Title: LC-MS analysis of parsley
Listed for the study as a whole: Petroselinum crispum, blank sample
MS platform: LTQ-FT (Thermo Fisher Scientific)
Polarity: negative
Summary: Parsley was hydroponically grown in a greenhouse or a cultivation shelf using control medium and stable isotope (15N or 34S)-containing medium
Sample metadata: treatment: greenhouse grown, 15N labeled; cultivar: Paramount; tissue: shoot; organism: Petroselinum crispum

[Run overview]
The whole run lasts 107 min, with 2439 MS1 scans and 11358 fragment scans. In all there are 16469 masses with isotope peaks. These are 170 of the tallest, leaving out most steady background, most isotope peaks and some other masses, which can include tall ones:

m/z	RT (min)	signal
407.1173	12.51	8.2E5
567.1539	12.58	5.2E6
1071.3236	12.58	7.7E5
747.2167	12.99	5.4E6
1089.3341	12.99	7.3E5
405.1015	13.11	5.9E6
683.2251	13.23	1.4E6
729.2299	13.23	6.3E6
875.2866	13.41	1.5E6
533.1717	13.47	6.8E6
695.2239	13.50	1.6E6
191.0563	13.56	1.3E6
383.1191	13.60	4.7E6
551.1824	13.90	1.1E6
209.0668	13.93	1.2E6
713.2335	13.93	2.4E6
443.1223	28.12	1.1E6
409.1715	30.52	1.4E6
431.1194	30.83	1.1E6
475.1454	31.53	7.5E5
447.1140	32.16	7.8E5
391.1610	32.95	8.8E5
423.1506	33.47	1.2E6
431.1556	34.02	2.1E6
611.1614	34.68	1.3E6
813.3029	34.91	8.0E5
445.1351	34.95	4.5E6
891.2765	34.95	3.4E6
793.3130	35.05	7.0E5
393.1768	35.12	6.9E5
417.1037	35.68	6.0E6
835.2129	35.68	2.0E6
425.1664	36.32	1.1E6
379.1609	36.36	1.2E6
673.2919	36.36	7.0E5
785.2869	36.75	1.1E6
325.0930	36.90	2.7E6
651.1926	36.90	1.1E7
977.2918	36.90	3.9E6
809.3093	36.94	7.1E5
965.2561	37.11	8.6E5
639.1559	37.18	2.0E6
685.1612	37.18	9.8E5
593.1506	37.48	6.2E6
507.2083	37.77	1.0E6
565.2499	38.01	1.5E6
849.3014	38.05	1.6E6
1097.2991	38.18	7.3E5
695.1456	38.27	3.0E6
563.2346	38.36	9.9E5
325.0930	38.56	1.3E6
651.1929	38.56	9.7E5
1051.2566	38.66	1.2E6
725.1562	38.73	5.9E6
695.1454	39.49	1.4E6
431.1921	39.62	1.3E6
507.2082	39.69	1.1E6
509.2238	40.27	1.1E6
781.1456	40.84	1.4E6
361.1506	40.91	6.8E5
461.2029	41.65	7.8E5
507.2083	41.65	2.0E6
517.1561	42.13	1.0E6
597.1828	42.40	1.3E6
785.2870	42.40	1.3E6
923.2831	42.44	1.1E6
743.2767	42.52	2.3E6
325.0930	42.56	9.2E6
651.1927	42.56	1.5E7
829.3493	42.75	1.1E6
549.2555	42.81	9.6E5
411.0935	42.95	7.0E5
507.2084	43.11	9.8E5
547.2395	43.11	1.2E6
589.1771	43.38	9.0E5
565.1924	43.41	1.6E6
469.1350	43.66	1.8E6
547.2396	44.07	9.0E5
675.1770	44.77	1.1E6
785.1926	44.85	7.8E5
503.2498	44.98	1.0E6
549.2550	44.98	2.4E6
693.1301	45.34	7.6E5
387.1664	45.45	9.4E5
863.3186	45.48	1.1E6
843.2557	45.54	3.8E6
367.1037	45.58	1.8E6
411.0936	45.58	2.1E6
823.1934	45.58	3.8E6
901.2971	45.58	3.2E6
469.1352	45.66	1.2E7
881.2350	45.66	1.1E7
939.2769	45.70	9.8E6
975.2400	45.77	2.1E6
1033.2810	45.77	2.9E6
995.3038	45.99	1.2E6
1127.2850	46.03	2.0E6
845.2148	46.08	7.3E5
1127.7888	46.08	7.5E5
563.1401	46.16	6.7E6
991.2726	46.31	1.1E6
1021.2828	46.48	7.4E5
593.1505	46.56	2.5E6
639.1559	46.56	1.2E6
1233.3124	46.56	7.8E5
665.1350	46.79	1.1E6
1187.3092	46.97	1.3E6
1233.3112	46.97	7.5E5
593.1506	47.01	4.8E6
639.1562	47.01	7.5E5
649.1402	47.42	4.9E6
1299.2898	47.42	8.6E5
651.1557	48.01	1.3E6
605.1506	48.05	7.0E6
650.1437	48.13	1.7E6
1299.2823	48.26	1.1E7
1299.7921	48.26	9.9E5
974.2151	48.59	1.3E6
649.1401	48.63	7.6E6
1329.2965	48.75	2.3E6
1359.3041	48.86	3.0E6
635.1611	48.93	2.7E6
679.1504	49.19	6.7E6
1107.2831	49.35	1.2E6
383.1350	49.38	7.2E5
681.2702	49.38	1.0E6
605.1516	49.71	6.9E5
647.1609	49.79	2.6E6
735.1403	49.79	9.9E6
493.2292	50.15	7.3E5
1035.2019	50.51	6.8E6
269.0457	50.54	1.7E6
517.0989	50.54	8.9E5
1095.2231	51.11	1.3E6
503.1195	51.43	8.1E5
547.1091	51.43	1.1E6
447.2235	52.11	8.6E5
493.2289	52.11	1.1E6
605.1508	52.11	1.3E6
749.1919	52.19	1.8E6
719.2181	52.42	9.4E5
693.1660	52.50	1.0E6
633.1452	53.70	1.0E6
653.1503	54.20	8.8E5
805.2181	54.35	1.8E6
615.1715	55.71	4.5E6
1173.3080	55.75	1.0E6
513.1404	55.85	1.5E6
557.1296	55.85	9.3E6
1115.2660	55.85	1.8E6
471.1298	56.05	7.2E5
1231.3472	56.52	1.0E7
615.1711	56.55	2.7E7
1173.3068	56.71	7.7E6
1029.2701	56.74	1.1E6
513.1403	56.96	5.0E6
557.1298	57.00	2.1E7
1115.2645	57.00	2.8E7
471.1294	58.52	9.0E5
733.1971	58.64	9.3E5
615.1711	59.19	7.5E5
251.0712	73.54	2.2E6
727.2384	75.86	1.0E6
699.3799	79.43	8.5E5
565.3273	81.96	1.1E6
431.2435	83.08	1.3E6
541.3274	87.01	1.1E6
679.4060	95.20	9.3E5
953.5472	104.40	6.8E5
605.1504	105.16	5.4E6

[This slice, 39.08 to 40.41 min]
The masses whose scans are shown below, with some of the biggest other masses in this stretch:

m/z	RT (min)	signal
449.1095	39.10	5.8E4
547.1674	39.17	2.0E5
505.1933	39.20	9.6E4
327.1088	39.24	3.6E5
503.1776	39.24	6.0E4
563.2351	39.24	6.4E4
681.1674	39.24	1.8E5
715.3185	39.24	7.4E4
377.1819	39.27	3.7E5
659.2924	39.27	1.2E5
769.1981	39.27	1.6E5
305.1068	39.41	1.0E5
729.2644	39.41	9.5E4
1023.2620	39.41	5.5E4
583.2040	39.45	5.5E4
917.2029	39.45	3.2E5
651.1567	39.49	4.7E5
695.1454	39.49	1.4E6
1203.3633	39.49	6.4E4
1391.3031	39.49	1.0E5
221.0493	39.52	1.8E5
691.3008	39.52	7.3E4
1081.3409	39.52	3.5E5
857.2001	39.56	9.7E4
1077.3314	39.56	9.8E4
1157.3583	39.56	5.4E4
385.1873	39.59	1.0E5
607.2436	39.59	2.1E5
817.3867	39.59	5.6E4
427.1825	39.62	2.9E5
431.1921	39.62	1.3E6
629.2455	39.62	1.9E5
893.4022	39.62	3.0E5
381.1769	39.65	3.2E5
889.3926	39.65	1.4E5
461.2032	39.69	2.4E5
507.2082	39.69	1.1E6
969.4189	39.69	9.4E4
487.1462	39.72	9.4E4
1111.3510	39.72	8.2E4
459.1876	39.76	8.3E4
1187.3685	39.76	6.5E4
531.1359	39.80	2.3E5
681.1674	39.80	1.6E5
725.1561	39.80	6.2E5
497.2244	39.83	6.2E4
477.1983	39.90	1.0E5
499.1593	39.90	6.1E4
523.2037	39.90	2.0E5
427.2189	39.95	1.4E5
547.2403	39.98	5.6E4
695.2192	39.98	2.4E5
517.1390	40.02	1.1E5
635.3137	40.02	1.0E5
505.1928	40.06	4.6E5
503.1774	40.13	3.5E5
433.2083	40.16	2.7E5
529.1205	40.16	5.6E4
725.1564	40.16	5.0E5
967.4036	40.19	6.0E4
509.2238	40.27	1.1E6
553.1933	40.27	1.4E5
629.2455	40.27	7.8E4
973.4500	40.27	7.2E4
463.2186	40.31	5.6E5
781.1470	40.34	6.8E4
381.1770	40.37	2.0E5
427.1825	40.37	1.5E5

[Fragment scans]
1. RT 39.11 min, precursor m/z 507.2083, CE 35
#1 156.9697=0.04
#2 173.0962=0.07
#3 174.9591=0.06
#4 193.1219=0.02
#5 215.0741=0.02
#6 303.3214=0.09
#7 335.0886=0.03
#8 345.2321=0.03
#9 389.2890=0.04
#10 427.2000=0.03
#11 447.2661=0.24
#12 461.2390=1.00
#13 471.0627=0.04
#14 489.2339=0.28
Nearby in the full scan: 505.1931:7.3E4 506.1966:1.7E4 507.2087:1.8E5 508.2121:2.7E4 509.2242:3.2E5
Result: Ion formula probably C22H35O13-. A better scan would help confirm this. Much of the strong signal is not assigned to this ion.

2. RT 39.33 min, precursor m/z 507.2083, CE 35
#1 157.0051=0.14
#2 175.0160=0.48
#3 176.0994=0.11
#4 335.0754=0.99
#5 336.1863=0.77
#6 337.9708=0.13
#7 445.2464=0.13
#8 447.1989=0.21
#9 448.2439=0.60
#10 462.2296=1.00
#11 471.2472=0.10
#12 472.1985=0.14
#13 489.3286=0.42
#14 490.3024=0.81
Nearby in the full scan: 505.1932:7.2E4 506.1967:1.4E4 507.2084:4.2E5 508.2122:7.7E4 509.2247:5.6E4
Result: Ion formula probably C22H35O13-. A better scan would help confirm this. Much of the strong signal is not assigned to this ion.

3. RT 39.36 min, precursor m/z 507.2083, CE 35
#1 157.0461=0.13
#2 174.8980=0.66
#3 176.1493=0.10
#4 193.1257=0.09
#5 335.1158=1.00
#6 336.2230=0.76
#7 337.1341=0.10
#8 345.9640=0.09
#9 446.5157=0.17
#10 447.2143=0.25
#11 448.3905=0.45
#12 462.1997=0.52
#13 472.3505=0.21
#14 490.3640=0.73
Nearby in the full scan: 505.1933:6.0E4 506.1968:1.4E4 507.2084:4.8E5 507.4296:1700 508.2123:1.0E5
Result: Ion formula probably C22H35O13-. A better scan would help confirm this. Much of the strong signal is not assigned to this ion.

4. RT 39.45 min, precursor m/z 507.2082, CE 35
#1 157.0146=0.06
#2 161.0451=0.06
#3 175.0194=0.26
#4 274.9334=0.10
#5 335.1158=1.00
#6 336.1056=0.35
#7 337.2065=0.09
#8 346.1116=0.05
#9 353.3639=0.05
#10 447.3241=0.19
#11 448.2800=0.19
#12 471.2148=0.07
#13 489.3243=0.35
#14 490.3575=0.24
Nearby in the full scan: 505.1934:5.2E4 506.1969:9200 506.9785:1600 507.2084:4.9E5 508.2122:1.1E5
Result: Ion formula probably C22H35O13-. Much of the strong signal is not assigned to this ion.

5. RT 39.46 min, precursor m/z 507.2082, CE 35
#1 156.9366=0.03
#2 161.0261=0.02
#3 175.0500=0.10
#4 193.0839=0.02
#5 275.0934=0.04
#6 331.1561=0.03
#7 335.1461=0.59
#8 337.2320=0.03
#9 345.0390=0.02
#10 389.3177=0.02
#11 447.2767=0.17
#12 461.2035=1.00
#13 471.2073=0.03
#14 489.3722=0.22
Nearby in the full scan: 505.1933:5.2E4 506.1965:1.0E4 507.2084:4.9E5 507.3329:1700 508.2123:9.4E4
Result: Ion formula probably C22H35O13-. A better scan would help confirm this. Much of the strong signal is not assigned to this ion.

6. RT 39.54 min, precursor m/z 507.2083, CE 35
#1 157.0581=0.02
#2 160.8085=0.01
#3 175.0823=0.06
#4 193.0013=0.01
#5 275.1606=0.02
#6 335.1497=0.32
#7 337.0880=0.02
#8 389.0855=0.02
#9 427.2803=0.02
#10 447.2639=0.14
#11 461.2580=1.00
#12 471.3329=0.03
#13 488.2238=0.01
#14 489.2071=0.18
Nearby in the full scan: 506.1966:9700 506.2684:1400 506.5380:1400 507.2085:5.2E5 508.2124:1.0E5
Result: Ion formula probably C22H35O13-. A better scan would help confirm this. Much of the strong signal is not assigned to this ion.

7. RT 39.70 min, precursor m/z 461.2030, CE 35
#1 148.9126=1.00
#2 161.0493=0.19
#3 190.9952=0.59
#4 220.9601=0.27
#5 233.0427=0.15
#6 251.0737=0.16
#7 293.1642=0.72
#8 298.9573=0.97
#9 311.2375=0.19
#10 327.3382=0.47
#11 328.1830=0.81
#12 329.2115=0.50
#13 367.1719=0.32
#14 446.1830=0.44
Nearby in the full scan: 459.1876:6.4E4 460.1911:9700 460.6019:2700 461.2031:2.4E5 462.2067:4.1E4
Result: This mass peaks at the same time as that of scan 5, whose fragments include this mass, so it may be a piece formed before the scan. From this scan alone: Ion formula probably C21H33O11-. A better scan would help confirm this. Much of the strong signal is not assigned to this ion.

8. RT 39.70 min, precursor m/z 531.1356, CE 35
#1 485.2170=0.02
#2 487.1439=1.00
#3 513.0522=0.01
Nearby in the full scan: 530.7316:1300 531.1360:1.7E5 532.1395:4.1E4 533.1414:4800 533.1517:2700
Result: Ion formula probably C22H27O15-.
Peaks: m/z 487.1439 C21H27O13- (CO2 lost)

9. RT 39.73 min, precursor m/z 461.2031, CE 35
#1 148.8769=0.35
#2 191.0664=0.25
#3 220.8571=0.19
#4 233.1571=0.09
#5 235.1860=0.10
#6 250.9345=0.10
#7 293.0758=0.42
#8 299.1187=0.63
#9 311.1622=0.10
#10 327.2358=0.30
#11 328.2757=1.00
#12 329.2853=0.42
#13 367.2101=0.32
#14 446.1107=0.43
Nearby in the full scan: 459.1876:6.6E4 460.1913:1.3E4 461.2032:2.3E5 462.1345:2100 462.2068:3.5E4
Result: This mass peaks at the same time as that of scan 5, which has this ion among its fragments, so it may be a piece formed before the scan. Without that clue: Ion formula probably C21H33O11-. A better scan would help confirm this. Much of the strong signal is not assigned to this ion.

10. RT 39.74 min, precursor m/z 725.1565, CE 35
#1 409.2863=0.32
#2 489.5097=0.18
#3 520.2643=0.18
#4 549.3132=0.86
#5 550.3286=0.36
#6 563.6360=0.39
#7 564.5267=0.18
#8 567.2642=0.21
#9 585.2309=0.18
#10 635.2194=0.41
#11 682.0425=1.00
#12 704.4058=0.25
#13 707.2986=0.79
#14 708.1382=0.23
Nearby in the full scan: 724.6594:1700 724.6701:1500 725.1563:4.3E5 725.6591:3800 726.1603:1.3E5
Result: Ion formula probably C31H33O20-. A better scan would help confirm this. Much of the strong signal is not assigned to this ion.

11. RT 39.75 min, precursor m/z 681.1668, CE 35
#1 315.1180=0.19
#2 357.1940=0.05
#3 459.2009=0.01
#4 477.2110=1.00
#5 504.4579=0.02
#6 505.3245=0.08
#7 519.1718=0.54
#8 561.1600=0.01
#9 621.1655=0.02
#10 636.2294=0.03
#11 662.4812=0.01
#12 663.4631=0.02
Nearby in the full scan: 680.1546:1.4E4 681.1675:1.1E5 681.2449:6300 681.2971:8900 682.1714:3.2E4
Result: Ion formula probably C30H33O18-. A better scan would help confirm this.

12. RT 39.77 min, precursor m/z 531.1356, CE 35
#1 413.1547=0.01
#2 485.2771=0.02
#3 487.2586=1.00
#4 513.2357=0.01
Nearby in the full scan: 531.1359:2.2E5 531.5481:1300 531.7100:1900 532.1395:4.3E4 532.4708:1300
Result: Ion formula probably C22H27O15-. A better scan would help confirm this. Much of the strong signal is not assigned to this ion.

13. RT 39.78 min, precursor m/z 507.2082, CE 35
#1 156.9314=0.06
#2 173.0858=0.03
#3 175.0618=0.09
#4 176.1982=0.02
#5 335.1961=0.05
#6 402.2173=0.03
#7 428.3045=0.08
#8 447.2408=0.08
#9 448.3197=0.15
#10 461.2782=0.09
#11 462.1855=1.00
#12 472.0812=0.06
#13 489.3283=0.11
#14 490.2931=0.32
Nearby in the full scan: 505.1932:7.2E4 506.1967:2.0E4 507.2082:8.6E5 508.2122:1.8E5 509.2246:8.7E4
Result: Ion formula probably C22H35O13-. Another ion of the same compound would help confirm this. Much of the strong signal is not assigned to this ion.

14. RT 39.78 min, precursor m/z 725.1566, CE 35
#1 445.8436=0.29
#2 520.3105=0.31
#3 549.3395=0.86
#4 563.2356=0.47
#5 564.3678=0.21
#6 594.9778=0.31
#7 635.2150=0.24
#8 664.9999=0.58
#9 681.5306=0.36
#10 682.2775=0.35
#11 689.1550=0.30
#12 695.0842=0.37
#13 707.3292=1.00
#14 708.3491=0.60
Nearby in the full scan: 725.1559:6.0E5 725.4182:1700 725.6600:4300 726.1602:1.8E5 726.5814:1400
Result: Ion formula probably C31H33O20-. A better scan would help confirm this. Much of the strong signal is not assigned to this ion.

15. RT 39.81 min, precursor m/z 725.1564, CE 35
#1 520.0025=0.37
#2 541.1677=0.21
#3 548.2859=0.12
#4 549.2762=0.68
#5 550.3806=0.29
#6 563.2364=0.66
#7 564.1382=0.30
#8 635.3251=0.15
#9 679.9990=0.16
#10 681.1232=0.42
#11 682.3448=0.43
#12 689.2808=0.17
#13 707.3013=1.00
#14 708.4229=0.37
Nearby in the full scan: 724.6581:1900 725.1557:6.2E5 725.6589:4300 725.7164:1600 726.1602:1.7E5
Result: Ion formula probably C31H33O20-. A better scan would help confirm this. Much of the strong signal is not assigned to this ion.

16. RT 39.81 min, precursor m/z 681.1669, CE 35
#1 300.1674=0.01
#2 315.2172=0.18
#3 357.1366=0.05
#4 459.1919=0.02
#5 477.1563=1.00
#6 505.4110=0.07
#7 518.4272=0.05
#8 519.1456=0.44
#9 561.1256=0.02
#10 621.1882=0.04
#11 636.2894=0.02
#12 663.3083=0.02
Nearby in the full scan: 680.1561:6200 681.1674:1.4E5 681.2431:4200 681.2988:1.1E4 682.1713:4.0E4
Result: Ion formula probably C30H33O18-. A better scan would help confirm this.
Peaks: m/z 477.1563 C27H25O8-

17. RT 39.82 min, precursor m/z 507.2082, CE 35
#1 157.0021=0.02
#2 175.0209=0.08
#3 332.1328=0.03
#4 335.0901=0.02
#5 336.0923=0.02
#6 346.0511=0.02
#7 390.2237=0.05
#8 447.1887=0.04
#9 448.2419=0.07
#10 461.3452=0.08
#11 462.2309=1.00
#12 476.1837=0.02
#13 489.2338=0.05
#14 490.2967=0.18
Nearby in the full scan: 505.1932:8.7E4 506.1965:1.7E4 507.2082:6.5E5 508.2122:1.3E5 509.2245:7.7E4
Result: Ion formula probably C22H35O13-. Another ion of the same compound would help confirm this. Much of the strong signal is not assigned to this ion.

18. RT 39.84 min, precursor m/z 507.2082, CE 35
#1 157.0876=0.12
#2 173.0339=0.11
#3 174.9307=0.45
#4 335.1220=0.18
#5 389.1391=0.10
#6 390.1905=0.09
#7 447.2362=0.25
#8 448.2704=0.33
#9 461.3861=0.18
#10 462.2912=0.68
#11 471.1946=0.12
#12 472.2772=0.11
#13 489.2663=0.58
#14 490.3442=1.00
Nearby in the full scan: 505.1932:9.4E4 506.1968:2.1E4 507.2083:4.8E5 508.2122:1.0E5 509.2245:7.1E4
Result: Ion formula probably C22H35O13-. Much of the strong signal is not assigned to this ion.

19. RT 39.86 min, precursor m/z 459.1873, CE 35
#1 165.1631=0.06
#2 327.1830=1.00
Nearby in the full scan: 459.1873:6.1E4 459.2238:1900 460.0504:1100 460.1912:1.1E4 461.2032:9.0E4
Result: Ion formula probably C21H31O11-.

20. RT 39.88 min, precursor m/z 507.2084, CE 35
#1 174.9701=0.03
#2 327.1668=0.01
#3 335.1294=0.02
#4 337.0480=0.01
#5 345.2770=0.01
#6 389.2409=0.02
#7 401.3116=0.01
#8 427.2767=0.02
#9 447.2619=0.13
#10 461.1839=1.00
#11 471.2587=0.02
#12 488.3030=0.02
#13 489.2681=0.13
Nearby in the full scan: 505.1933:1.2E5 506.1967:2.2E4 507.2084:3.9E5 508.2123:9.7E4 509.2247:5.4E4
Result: Ion formula probably C22H35O13-. Another ion of the same compound would help confirm this. Much of the strong signal is not assigned to this ion.

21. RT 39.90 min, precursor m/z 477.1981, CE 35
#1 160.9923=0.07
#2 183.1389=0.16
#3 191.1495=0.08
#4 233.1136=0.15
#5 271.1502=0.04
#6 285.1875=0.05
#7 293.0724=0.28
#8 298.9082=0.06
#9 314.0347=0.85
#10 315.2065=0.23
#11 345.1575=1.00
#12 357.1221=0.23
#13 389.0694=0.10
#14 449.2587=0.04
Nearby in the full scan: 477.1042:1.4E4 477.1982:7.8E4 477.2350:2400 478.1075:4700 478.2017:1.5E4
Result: Ion formula probably C21H33O12-. Another ion of the same compound would help confirm this.

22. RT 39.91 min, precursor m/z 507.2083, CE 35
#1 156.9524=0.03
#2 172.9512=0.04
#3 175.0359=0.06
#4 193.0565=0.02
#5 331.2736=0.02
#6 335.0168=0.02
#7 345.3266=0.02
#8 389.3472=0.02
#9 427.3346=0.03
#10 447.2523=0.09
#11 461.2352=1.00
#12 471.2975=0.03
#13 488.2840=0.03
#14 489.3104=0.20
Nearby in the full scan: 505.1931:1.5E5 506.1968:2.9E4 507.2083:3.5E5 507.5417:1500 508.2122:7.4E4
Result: Ion formula probably C22H35O13-. Another ion of the same compound would help confirm this. Much of the strong signal is not assigned to this ion.

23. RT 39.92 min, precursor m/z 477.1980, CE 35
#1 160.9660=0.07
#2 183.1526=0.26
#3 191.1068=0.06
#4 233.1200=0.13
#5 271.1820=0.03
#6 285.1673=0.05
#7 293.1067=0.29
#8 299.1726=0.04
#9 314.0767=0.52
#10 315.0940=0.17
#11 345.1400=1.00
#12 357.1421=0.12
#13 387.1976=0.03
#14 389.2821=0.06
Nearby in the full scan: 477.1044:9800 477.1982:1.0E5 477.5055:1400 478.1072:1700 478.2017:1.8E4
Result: Ion formula probably C21H33O12-. Another ion of the same compound would help confirm this.

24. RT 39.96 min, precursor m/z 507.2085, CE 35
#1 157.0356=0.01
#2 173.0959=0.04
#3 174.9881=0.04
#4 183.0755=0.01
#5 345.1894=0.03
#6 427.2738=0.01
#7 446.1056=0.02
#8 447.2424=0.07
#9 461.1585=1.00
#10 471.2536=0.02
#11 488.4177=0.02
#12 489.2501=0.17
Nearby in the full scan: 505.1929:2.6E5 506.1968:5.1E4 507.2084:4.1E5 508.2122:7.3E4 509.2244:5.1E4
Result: Ion formula probably C22H35O13-. Another ion of the same compound would help confirm this. Much of the strong signal is not assigned to this ion.

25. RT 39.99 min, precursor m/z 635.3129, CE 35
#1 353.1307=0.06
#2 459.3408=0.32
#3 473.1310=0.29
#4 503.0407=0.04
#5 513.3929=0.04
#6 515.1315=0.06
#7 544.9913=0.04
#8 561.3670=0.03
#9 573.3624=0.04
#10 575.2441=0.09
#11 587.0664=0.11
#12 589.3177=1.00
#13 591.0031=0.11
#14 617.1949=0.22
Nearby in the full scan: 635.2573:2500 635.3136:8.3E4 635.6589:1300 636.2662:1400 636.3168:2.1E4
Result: Ranked ion formulas (unconfirmed): C37H45F2N2O3S- 0.11.

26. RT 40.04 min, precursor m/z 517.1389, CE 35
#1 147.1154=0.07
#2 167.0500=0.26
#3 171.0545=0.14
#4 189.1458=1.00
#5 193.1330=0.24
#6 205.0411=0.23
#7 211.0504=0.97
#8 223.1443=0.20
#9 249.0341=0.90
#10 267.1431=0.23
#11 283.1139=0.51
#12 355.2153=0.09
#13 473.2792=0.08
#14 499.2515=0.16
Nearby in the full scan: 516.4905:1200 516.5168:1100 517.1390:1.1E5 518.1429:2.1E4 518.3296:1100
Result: Unassigned.

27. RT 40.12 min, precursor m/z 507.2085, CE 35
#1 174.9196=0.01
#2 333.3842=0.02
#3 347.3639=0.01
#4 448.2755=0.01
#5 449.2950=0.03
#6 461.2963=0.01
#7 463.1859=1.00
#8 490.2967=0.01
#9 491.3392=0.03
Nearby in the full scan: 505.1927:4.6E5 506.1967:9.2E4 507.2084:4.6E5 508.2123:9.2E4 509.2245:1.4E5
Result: Ion formula probably C22H35O13-. Another ion of the same compound would help confirm this.

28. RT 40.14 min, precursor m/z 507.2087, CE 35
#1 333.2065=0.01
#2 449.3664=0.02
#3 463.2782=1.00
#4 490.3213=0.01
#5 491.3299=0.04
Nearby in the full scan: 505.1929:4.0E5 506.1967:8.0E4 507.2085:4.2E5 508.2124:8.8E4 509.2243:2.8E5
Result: Ion formula probably C22H35O13-. Another ion of the same compound would help confirm this. Much of the strong signal is not assigned to this ion.

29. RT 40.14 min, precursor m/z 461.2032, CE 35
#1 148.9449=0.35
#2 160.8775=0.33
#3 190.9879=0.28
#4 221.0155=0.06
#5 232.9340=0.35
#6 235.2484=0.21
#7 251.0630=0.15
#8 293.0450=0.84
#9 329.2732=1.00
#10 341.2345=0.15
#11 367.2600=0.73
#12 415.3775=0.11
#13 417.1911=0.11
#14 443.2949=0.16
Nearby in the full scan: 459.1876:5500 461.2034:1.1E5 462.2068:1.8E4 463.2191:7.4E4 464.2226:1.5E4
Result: This mass peaks at the same time as that of scan 5, whose fragments include this mass, so it may be a piece formed before the scan. Without that clue: Ion formula probably C21H33O11-. A better scan would help confirm this. Much of the strong signal is not assigned to this ion.

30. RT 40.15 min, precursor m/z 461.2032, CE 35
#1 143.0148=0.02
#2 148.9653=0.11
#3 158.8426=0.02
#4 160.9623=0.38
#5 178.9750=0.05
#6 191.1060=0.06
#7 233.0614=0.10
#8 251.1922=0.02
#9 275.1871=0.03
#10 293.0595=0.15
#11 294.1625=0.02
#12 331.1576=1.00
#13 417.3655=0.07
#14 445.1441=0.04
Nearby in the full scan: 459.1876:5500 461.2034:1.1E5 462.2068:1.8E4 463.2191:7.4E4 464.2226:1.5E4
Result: This mass peaks at the same time as that of scan 5, which has this ion among its fragments, so it may be a piece formed before the scan. Going by this scan only: Ion formula probably C21H33O11-. A better scan would help confirm this.

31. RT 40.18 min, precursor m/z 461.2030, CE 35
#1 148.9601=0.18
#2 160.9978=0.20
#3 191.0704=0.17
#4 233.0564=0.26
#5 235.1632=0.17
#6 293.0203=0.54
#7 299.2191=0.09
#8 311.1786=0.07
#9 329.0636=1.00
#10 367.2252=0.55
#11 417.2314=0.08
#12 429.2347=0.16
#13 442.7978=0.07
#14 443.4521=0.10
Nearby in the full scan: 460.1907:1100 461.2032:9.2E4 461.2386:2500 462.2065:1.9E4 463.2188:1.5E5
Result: This mass peaks at the same time as that of scan 5, which has this ion among its fragments, so it may be a piece formed before the scan. Without that clue: Ion formula probably C21H33O11-. A better scan would help confirm this. Much of the strong signal is not assigned to this ion.

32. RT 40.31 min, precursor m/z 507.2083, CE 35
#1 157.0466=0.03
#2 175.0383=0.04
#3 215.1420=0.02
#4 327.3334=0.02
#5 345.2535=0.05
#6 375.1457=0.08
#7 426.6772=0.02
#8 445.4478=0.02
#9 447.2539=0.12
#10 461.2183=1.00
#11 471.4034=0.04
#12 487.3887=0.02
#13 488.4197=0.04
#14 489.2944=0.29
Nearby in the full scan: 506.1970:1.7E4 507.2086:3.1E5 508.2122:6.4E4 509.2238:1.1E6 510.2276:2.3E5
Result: Ion formula probably C22H35O13-. Another ion of the same compound would help confirm this. Much of the strong signal is not assigned to this ion.

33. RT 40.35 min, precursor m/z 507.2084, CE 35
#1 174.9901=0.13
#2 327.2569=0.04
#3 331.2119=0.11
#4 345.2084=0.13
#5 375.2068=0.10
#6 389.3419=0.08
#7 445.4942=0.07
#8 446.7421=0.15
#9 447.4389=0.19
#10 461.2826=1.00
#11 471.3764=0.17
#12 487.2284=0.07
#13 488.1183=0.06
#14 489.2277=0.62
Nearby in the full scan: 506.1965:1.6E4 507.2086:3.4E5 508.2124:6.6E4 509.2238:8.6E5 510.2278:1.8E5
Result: Ion formula probably C22H35O13-. Another ion of the same compound would help confirm this. Much of the strong signal is not assigned to this ion.

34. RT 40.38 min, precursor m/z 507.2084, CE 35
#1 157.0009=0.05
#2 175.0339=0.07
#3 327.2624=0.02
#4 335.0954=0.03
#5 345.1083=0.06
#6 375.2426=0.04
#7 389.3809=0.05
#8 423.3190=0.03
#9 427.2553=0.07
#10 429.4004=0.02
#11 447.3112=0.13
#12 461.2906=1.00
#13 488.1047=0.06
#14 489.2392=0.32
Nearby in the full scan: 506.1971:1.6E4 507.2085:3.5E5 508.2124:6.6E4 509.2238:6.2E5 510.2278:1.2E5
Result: Ion formula probably C22H35O13-. Another ion of the same compound would help confirm this. Much of the strong signal is not assigned to this ion.

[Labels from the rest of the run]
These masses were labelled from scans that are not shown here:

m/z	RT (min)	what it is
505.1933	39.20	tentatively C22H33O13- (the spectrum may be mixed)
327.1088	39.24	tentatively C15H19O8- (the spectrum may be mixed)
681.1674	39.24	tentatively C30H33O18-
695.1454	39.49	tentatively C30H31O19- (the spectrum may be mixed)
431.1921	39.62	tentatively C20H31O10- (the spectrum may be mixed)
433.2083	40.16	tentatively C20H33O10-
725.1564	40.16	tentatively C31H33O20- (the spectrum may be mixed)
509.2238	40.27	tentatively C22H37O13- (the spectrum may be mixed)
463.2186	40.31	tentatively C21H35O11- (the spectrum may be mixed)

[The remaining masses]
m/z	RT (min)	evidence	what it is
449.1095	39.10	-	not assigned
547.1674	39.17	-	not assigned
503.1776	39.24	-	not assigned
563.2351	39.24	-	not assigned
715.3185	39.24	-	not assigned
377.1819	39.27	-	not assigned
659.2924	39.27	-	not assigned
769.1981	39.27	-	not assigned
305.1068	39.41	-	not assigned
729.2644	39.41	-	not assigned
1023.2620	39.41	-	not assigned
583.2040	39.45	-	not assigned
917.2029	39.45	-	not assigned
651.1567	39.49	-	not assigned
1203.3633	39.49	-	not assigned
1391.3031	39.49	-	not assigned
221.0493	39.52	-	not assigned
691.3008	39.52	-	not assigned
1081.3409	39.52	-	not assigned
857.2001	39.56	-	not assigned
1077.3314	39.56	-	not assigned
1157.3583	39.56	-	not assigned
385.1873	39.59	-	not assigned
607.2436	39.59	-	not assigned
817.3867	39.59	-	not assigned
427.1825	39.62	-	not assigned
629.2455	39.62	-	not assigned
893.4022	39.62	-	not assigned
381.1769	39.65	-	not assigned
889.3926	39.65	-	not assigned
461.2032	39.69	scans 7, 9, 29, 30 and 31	tentatively C21H33O11- (the spectrum may be mixed)
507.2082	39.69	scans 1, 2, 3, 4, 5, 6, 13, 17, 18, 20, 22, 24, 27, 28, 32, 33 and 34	tentatively C22H35O13- (the spectrum may be mixed)
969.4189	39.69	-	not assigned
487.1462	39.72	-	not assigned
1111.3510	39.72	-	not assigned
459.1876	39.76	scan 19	tentatively C21H31O11-
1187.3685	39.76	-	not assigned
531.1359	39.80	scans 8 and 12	tentatively C22H27O15-
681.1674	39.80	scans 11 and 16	tentatively C30H33O18-
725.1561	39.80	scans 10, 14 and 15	tentatively C31H33O20- (the spectrum may be mixed)
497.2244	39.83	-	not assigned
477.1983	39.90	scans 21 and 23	tentatively C21H33O12-
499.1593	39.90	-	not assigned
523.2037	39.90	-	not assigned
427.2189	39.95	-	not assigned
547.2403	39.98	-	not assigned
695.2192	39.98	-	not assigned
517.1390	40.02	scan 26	not assigned
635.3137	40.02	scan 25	not assigned
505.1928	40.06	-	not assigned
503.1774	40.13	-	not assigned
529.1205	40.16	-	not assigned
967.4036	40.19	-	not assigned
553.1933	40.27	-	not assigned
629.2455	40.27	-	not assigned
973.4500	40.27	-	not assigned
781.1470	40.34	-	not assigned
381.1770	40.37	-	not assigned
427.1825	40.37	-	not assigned